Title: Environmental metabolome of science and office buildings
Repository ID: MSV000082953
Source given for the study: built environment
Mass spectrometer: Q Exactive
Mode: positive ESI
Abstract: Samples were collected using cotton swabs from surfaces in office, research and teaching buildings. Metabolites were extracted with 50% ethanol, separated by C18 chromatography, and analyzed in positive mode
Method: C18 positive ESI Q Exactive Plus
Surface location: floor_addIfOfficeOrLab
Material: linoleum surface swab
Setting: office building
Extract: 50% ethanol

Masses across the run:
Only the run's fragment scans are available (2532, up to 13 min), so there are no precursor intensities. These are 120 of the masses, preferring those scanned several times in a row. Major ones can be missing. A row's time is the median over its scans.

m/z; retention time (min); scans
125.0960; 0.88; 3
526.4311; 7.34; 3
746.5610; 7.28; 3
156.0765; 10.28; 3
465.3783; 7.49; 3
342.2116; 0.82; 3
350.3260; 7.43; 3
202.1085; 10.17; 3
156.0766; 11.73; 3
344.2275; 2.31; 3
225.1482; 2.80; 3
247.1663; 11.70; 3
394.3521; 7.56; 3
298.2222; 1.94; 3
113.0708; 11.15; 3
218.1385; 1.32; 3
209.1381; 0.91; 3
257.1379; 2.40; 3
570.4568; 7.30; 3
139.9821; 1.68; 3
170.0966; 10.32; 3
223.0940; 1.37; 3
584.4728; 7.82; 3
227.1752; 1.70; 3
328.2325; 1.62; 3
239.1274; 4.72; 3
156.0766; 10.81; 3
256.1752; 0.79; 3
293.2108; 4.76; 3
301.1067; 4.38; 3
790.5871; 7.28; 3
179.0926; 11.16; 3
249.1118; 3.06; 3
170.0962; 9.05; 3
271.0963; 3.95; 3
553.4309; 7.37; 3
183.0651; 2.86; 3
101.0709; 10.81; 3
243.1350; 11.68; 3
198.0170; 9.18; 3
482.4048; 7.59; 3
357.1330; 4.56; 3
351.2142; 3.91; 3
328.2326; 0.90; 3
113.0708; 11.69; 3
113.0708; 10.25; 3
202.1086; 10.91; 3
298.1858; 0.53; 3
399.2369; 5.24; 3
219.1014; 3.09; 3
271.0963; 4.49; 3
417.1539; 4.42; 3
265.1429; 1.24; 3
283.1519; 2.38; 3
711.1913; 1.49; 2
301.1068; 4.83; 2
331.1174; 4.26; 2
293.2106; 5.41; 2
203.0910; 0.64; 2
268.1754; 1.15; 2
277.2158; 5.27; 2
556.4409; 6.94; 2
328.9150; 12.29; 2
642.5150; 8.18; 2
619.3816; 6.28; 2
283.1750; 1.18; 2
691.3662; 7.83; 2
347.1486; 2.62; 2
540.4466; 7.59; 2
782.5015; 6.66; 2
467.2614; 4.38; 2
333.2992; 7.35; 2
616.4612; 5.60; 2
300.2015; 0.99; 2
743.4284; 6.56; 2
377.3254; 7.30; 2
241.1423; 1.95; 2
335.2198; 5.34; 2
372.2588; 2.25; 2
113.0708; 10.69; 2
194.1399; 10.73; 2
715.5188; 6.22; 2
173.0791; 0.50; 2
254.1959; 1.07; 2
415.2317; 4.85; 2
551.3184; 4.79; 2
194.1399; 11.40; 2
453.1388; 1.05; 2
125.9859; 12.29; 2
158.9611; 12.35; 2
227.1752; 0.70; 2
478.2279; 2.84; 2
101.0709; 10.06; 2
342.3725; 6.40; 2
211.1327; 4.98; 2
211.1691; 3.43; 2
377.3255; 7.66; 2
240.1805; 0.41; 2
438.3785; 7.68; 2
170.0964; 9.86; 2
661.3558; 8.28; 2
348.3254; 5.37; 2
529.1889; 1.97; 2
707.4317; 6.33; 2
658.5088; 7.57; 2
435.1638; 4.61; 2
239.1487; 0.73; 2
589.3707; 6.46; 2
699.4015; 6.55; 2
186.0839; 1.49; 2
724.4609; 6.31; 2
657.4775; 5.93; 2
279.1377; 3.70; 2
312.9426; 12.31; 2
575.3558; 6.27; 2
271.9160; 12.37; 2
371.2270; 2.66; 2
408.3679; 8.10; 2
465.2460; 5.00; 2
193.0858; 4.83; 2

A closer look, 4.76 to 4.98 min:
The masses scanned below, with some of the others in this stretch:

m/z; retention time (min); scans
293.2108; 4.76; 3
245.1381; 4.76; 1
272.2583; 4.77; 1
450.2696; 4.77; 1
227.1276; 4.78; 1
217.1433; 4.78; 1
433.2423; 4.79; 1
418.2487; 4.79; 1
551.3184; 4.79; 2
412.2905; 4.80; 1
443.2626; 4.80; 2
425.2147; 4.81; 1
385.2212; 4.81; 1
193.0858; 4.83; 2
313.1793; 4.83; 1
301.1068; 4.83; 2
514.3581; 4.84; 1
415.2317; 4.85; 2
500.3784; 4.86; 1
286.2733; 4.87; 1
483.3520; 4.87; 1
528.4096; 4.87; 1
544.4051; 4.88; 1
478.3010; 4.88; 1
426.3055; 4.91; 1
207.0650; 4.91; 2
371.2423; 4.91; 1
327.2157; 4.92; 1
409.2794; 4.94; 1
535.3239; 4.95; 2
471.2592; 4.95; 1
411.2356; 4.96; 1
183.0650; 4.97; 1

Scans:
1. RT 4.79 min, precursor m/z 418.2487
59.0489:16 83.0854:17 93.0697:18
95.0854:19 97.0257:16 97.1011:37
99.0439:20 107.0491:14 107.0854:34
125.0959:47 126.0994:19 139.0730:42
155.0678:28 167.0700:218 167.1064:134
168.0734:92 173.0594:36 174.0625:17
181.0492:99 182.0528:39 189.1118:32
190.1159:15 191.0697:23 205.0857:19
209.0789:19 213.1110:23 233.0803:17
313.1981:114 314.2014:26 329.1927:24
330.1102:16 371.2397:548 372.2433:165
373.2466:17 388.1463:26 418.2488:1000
Fragments with one fitting formula: 125.0959 C8H13O+, 107.0854 C8H11+, 97.1011 C7H13+.

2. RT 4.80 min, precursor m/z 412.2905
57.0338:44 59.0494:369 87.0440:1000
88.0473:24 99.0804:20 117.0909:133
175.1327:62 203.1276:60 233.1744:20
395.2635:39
Likely formula C19H38O8 ([M+NH4]+, ion C19H42NO8+).
Fragment ions: m/z 203.1276 C10H19O4+; m/z 175.1327 C9H19O3+; m/z 117.0909 C6H13O2+; m/z 87.0440 C4H7O2+; m/z 59.0494 C3H7O+; m/z 57.0338 C3H5O+
Structure candidates for C19H38O8 [M+NH4]+, most likely first: CC(O)COC(C)COC(C)COC(C)COC(C)COC(C)COC=O (in silico), p=0.14; CC(COC(C)COC(C)COC(C)COC(C)COC(C)CO)OC=O (in silico), p=0.06; other, p=0.80

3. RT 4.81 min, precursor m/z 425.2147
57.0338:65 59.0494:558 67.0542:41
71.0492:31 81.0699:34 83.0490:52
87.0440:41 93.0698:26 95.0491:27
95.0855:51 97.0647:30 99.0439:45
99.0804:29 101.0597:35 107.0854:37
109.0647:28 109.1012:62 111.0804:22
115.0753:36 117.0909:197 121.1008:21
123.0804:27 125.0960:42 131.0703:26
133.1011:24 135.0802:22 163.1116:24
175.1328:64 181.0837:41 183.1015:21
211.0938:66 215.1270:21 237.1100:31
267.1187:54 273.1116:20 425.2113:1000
Fragments with one fitting formula: 125.0960 C8H13O+, 117.0909 C6H13O2+, 115.0753 C6H11O2+, 109.1012 C8H13+, 107.0854 C8H11+, 101.0597 C5H9O2+, 99.0804 C6H11O+, 99.0439 C5H7O2+, 97.0647 C6H9O+, 95.0855 C7H11+, 87.0440 C4H7O2+, 83.0490 C5H7O+, 81.0699 C6H9+, 71.0492 C4H7O+, 67.0542 C5H7+, 59.0494 C3H7O+, 57.0338 C3H5O+. Tentative formulas, best first: C20H34NaO8+ 0.09.

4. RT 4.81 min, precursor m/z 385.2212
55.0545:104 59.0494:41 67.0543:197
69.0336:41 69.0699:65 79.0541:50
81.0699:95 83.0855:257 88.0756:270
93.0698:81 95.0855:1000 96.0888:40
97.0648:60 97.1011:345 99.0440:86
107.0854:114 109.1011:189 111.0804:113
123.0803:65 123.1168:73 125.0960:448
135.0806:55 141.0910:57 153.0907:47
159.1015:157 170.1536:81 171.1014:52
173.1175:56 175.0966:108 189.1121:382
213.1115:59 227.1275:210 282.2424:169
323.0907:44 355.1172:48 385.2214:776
Best ion formula, uncertain: C20H33O7+. Another ion of the same compound would help confirm this.
Fragment ions: m/z 385.2214 precursor; m/z 227.1275 C12H19O4+; m/z 213.1115 C11H17O4+; m/z 189.1121 C9H17O4+; m/z 175.0966 C8H15O4+; m/z 173.1175 C9H17O3+; m/z 171.1014 C9H15O3+; m/z 159.1015 C8H15O3+; m/z 153.0907 C9H13O2+; m/z 141.0910 C8H13O2+; m/z 135.0806 C9H11O+; m/z 125.0960 C8H13O+; m/z 123.1168 C9H15+; m/z 123.0803 C8H11O+; m/z 111.0804 C7H11O+; m/z 109.1011 C8H13+; m/z 107.0854 C8H11+; m/z 99.0440 C5H7O2+; m/z 97.1011 C7H13+; m/z 97.0648 C6H9O+; m/z 95.0855 C7H11+; m/z 93.0698 C7H9+; m/z 83.0855 C6H11+; m/z 81.0699 C6H9+; m/z 79.0541 C6H7+; m/z 69.0699 C5H9+; m/z 69.0336 C4H5O+; m/z 67.0543 C5H7+; m/z 59.0494 C3H7O+; m/z 55.0545 C4H7+

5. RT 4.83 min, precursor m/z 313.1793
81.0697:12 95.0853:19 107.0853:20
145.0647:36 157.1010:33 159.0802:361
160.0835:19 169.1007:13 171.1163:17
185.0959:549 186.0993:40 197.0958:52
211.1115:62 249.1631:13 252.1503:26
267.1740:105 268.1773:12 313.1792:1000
Ion formula C20H25O3+; adduct and structure open. Likely class: Prenol lipids.
Fragment ions: m/z 313.1792 precursor; m/z 267.1740 C19H23O+; m/z 211.1115 C15H15O+; m/z 197.0958 C14H13O+; m/z 185.0959 C13H13O+; m/z 159.0802 C11H11O+; m/z 157.1010 C12H13+; m/z 145.0647 C10H9O+

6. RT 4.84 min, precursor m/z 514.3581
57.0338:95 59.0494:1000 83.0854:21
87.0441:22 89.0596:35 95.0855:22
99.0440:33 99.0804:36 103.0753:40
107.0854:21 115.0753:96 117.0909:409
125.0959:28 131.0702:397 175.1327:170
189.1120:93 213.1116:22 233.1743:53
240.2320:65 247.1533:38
Likely formula C24H48O10 ([M+NH4]+, ion C24H52NO10+).
Fragment ions: m/z 240.2320 C15H30NO+; m/z 233.1743 C12H25O4+; m/z 189.1120 C9H17O4+; m/z 175.1327 C9H19O3+; m/z 131.0702 C6H11O3+; m/z 117.0909 C6H13O2+; m/z 115.0753 C6H11O2+; m/z 103.0753 C5H11O2+; m/z 59.0494 C3H7O+; m/z 57.0338 C3H5O+
Structure candidates for C24H48O10 [M+NH4]+, most likely first: CC(O)COC(C)COC(C)COC(C)C(=O)OC(C)COC(C)COC(C)COC(C)CO, p=0.06; CC(O)COC(C)COC(C)COC(C)COC(C)COC(C)COC(C)COC(C)C(=O)O (in silico), p=0.05; CC(O)COC(C)COC(C)COC(C)COC(C)COC(C)COC(C)COCCC(=O)O, p=0.04; other, p=0.85

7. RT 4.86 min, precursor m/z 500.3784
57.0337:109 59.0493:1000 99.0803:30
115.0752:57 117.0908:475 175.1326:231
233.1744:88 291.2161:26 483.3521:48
[M+NH4]+ of C24H50O9, probably PPG (8), CC(O)COC(C)COC(C)COC(C)COC(C)COC(C)COC(C)COC(C)CO. Likely class: Organooxygen compounds.
Fragment ions: m/z 483.3521 C24H51O9+; m/z 233.1744 C12H25O4+; m/z 175.1326 C9H19O3+; m/z 117.0908 C6H13O2+; m/z 115.0752 C6H11O2+; m/z 59.0493 C3H7O+; m/z 57.0337 C3H5O+
Structure candidates for C24H50O9 [M+NH4]+, most likely first: PPG (8), CC(O)COC(C)COC(C)COC(C)COC(C)COC(C)COC(C)COC(C)CO, p=0.72; CC(O)COC(C)COC(C)COC(C)COCC(C)OCC(C)OCC(C)OCC(C)O, p=0.06; other, p=0.22

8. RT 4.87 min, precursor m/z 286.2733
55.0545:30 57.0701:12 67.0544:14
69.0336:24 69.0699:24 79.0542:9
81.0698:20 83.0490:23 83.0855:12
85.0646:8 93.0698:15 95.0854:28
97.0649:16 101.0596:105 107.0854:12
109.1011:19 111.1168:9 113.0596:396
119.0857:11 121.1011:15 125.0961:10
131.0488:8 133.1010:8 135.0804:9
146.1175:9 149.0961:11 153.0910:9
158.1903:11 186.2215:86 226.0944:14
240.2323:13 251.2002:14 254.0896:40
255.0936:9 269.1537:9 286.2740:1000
Likely formula C17H36NO2 ([M]+, ion C17H36NO2+).
Fragment ions: m/z 286.2740 precursor; m/z 186.2215 C12H28N+; m/z 113.0596 C6H9O2+; m/z 109.1011 C8H13+; m/z 101.0596 C5H9O2+; m/z 97.0649 C6H9O+; m/z 95.0854 C7H11+; m/z 83.0490 C5H7O+; m/z 81.0698 C6H9+; m/z 69.0699 C5H9+; m/z 69.0336 C4H5O+; m/z 55.0545 C4H7+
Structure candidates for C17H36NO2 [M]+, most likely first: CCCCCCCCCC[N+](C)(C)CCCCC(=O)O (in silico), p=0.11; other, p=0.89

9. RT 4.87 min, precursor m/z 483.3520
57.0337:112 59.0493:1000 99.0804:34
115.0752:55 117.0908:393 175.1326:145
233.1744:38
Elutes with scan 7, and the two masses fit one molecule, C24H50O9, as [M+NH4]+ there and [M+H]+ here. Level 2: PPG (8) | C24H50O9 | [M+H]+ | CC(O)COC(C)COC(C)COC(C)COC(C)COC(C)COC(C)COC(C)CO A positional isomer or stereoisomer could give the same spectrum. Belongs to Organic oxygen compounds > Organooxygen compounds.
Fragment ions: m/z 233.1744 C12H25O4+; m/z 175.1326 C9H19O3+; m/z 117.0908 C6H13O2+; m/z 115.0752 C6H11O2+; m/z 99.0804 C6H11O+; m/z 59.0493 C3H7O+; m/z 57.0337 C3H5O+

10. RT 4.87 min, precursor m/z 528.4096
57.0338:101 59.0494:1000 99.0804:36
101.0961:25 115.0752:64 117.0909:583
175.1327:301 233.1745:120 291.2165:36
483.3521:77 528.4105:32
Likely formula C26H54O9 ([M+NH4]+, ion C26H58NO9+). Likely class: Organooxygen compounds.
Fragment ions: m/z 528.4105 precursor; m/z 483.3521 C24H51O9+; m/z 233.1745 C12H25O4+; m/z 175.1327 C9H19O3+; m/z 117.0909 C6H13O2+; m/z 115.0752 C6H11O2+; m/z 59.0494 C3H7O+; m/z 57.0338 C3H5O+
Structure candidates for C26H54O9 [M+NH4]+, most likely first: CCOC(C)COC(C)COC(C)COC(C)COC(C)COC(C)COC(C)COC(C)CO, p=0.35; CCOCC(C)OCC(C)OCC(C)OCC(C)OCC(C)OCC(C)OCC(C)OCC(C)O, p=0.19; other, p=0.46

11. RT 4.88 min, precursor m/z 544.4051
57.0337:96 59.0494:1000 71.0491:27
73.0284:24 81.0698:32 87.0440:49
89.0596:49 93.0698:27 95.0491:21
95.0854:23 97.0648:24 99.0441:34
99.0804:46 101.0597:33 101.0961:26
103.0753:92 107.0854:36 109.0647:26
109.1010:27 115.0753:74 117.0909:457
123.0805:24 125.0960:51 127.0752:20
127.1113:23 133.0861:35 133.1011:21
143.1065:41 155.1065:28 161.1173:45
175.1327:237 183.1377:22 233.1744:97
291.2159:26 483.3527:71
Likely formula C26H54O10 ([M+NH4]+, ion C26H58NO10+). Likely class: Organooxygen compounds.
Fragment ions: m/z 483.3527 C24H51O9+; m/z 233.1744 C12H25O4+; m/z 175.1327 C9H19O3+; m/z 161.1173 C8H17O3+; m/z 143.1065 C8H15O2+; m/z 125.0960 C8H13O+; m/z 117.0909 C6H13O2+; m/z 115.0753 C6H11O2+; m/z 103.0753 C5H11O2+; m/z 99.0804 C6H11O+; m/z 89.0596 C4H9O2+; m/z 87.0440 C4H7O2+; m/z 59.0494 C3H7O+; m/z 57.0337 C3H5O+

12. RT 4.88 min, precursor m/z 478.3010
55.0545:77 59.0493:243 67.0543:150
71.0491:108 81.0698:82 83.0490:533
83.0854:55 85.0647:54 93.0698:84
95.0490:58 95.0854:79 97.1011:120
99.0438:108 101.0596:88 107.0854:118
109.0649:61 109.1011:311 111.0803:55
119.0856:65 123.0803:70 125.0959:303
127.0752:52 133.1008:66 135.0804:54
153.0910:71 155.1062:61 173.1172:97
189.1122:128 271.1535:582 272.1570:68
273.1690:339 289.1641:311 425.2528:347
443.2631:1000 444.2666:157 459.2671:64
Likely formula C23H40O9 ([M+NH4]+, ion C23H44NO9+).
Fragment ions: m/z 443.2631 C23H39O8+; m/z 425.2528 C23H37O7+; m/z 289.1641 C14H25O6+; m/z 273.1690 C14H25O5+; m/z 271.1535 C14H23O5+; m/z 189.1122 C9H17O4+; m/z 173.1172 C9H17O3+; m/z 155.1062 C9H15O2+; m/z 153.0910 C9H13O2+; m/z 135.0804 C9H11O+; m/z 133.1008 C10H13+; m/z 127.0752 C7H11O2+; m/z 125.0959 C8H13O+; m/z 123.0803 C8H11O+; m/z 119.0856 C9H11+; m/z 111.0803 C7H11O+; m/z 109.1011 C8H13+; m/z 109.0649 C7H9O+; m/z 107.0854 C8H11+; m/z 101.0596 C5H9O2+; m/z 99.0438 C5H7O2+; m/z 97.1011 C7H13+; m/z 95.0854 C7H11+; m/z 95.0490 C6H7O+; m/z 93.0698 C7H9+; m/z 85.0647 C5H9O+; m/z 83.0854 C6H11+; m/z 83.0490 C5H7O+; m/z 81.0698 C6H9+; m/z 71.0491 C4H7O+; m/z 67.0543 C5H7+; m/z 59.0493 C3H7O+; m/z 55.0545 C4H7+

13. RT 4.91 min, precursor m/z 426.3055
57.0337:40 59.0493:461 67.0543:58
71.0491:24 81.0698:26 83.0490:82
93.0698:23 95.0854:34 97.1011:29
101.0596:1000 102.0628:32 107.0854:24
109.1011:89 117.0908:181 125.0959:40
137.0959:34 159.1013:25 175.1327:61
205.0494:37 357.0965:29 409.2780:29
Likely formula C20H40O8 ([M+NH4]+, ion C20H44NO8+).
Fragment ions: m/z 175.1327 C9H19O3+; m/z 125.0959 C8H13O+; m/z 117.0908 C6H13O2+; m/z 109.1011 C8H13+; m/z 101.0596 C5H9O2+; m/z 83.0490 C5H7O+; m/z 67.0543 C5H7+; m/z 59.0493 C3H7O+
Structure candidates for C20H40O8 [M+NH4]+, most likely first: CC(=O)OCC(C)OCC(C)OCC(C)OCC(C)OCC(C)OCC(C)O (in silico), p=0.11; CC(=O)OC(C)COC(C)COC(C)COC(C)COC(C)COC(C)CO (in silico), p=0.03; other, p=0.86

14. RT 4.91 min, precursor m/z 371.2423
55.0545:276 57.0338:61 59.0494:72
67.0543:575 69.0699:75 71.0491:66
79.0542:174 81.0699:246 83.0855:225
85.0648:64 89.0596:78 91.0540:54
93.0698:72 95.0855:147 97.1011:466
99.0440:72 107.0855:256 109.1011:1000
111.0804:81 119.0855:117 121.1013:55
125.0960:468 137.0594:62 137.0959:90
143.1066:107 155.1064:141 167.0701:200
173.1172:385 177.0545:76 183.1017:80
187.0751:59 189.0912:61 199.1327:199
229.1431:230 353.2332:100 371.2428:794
Likely formula C20H34O6 ([M+H]+, ion C20H35O6+). This scan alone may not settle the call.
Fragment ions: m/z 371.2428 precursor; m/z 229.1431 C12H21O4+; m/z 199.1327 C11H19O3+; m/z 189.0912 C12H13O2+; m/z 187.0751 C12H11O2+; m/z 183.1017 C10H15O3+; m/z 177.0545 C10H9O3+; m/z 173.1172 C9H17O3+; m/z 167.0701 C9H11O3+; m/z 155.1064 C9H15O2+; m/z 143.1066 C8H15O2+; m/z 137.0959 C9H13O+; m/z 137.0594 C8H9O2+; m/z 125.0960 C8H13O+; m/z 121.1013 C9H13+; m/z 119.0855 C9H11+; m/z 111.0804 C7H11O+; m/z 109.1011 C8H13+; m/z 107.0855 C8H11+; m/z 99.0440 C5H7O2+; m/z 97.1011 C7H13+; m/z 95.0855 C7H11+; m/z 93.0698 C7H9+; m/z 91.0540 C7H7+; m/z 89.0596 C4H9O2+; m/z 85.0648 C5H9O+; m/z 83.0855 C6H11+; m/z 81.0699 C6H9+; m/z 79.0542 C6H7+; m/z 71.0491 C4H7O+; m/z 69.0699 C5H9+; m/z 67.0543 C5H7+; m/z 59.0494 C3H7O+; m/z 57.0338 C3H5O+; m/z 55.0545 C4H7+

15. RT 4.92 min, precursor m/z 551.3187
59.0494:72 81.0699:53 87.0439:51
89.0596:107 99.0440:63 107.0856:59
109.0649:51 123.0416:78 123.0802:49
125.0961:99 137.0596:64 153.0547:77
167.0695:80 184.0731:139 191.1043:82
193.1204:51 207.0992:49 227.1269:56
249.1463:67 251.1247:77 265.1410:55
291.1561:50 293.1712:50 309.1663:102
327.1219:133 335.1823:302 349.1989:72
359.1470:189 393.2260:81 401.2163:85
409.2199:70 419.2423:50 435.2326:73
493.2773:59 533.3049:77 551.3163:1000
Fragments with one fitting formula: 153.0547 C8H9O3+, 137.0596 C8H9O2+, 125.0961 C8H13O+, 123.0802 C8H11O+, 109.0649 C7H9O+, 107.0856 C8H11+, 99.0440 C5H7O2+, 89.0596 C4H9O2+, 87.0439 C4H7O2+, 81.0699 C6H9+, 59.0494 C3H7O+.

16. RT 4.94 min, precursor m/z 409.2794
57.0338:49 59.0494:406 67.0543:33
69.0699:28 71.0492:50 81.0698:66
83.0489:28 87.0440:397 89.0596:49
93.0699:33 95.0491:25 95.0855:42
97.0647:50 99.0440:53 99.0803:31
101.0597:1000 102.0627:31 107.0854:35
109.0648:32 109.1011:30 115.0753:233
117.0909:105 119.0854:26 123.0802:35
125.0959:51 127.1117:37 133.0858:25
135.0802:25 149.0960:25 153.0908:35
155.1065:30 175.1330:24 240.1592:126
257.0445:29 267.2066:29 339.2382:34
Elutes with scan 13, and together they fit one molecule, C20H40O8, as [M+NH4]+ there and [M+H]+ here. That would make the ion C20H41O8+.
Fragment ions: m/z 125.0959 C8H13O+; m/z 117.0909 C6H13O2+; m/z 115.0753 C6H11O2+; m/z 101.0597 C5H9O2+; m/z 99.0440 C5H7O2+; m/z 97.0647 C6H9O+; m/z 95.0855 C7H11+; m/z 89.0596 C4H9O2+; m/z 87.0440 C4H7O2+; m/z 81.0698 C6H9+; m/z 71.0492 C4H7O+; m/z 59.0494 C3H7O+; m/z 57.0338 C3H5O+

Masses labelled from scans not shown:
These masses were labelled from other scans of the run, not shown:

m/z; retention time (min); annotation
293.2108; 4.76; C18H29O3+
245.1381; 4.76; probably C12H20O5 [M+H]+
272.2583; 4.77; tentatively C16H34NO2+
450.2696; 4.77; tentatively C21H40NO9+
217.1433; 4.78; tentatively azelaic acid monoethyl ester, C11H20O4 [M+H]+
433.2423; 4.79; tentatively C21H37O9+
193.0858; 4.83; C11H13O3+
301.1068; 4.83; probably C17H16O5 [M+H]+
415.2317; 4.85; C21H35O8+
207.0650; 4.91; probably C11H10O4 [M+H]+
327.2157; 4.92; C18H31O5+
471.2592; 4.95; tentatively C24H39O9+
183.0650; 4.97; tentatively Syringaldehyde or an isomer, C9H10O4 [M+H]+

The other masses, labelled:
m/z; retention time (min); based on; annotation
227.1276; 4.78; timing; probably [M+H-H2O]+ of the molecule that gives 245.1381 (C12H20O5)
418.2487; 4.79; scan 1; unknown
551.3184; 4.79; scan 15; unknown
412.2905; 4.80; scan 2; probably C19H38O8 [M+NH4]+
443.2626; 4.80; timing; probably [M+H-H2O]+ of the molecule that gives 478.3010 (C23H40O9)
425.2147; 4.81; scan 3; unknown
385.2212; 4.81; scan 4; tentatively C20H33O7+
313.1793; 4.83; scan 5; C20H25O3+
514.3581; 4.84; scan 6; probably C24H48O10 [M+NH4]+
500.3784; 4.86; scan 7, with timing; probably [M+NH4]+ of the molecule that gives 483.3520 (putatively PPG (8)), usually a lab contaminant
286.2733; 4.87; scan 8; probably C17H36NO2 [M]+
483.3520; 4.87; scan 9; putatively PPG (8), C24H50O9 [M+H]+, usually a lab contaminant
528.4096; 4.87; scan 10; probably C26H54O9 [M+NH4]+
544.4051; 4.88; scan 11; probably C26H54O10 [M+NH4]+
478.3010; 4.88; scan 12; probably C23H40O9 [M+NH4]+
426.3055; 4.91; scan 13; probably C20H40O8 [M+NH4]+
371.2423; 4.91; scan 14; probably C20H34O6 [M+H]+
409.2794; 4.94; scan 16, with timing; probably [M+H]+ of the molecule that gives 426.3055 (C20H40O8)
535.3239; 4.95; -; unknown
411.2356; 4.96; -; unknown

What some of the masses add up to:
- At 4.76 min, 2 masses probably come from one molecule, C12H20O5: 245.1381 [M+H]+ and 227.1276 [M+H-H2O]+.
- At 4.87 min, 2 masses probably come from one molecule, putatively PPG (8) (C24H50O9), usually a lab contaminant: 483.3520 [M+H]+ and 500.3784 [M+NH4]+.
- At 4.88 min, 2 masses probably come from one molecule, C23H40O9: 478.3010 [M+NH4]+ and 443.2626 [M+H-H2O]+.
- At 4.91 min, 2 masses probably come from one molecule, C20H40O8: 426.3055 [M+NH4]+ and 409.2794 [M+H]+.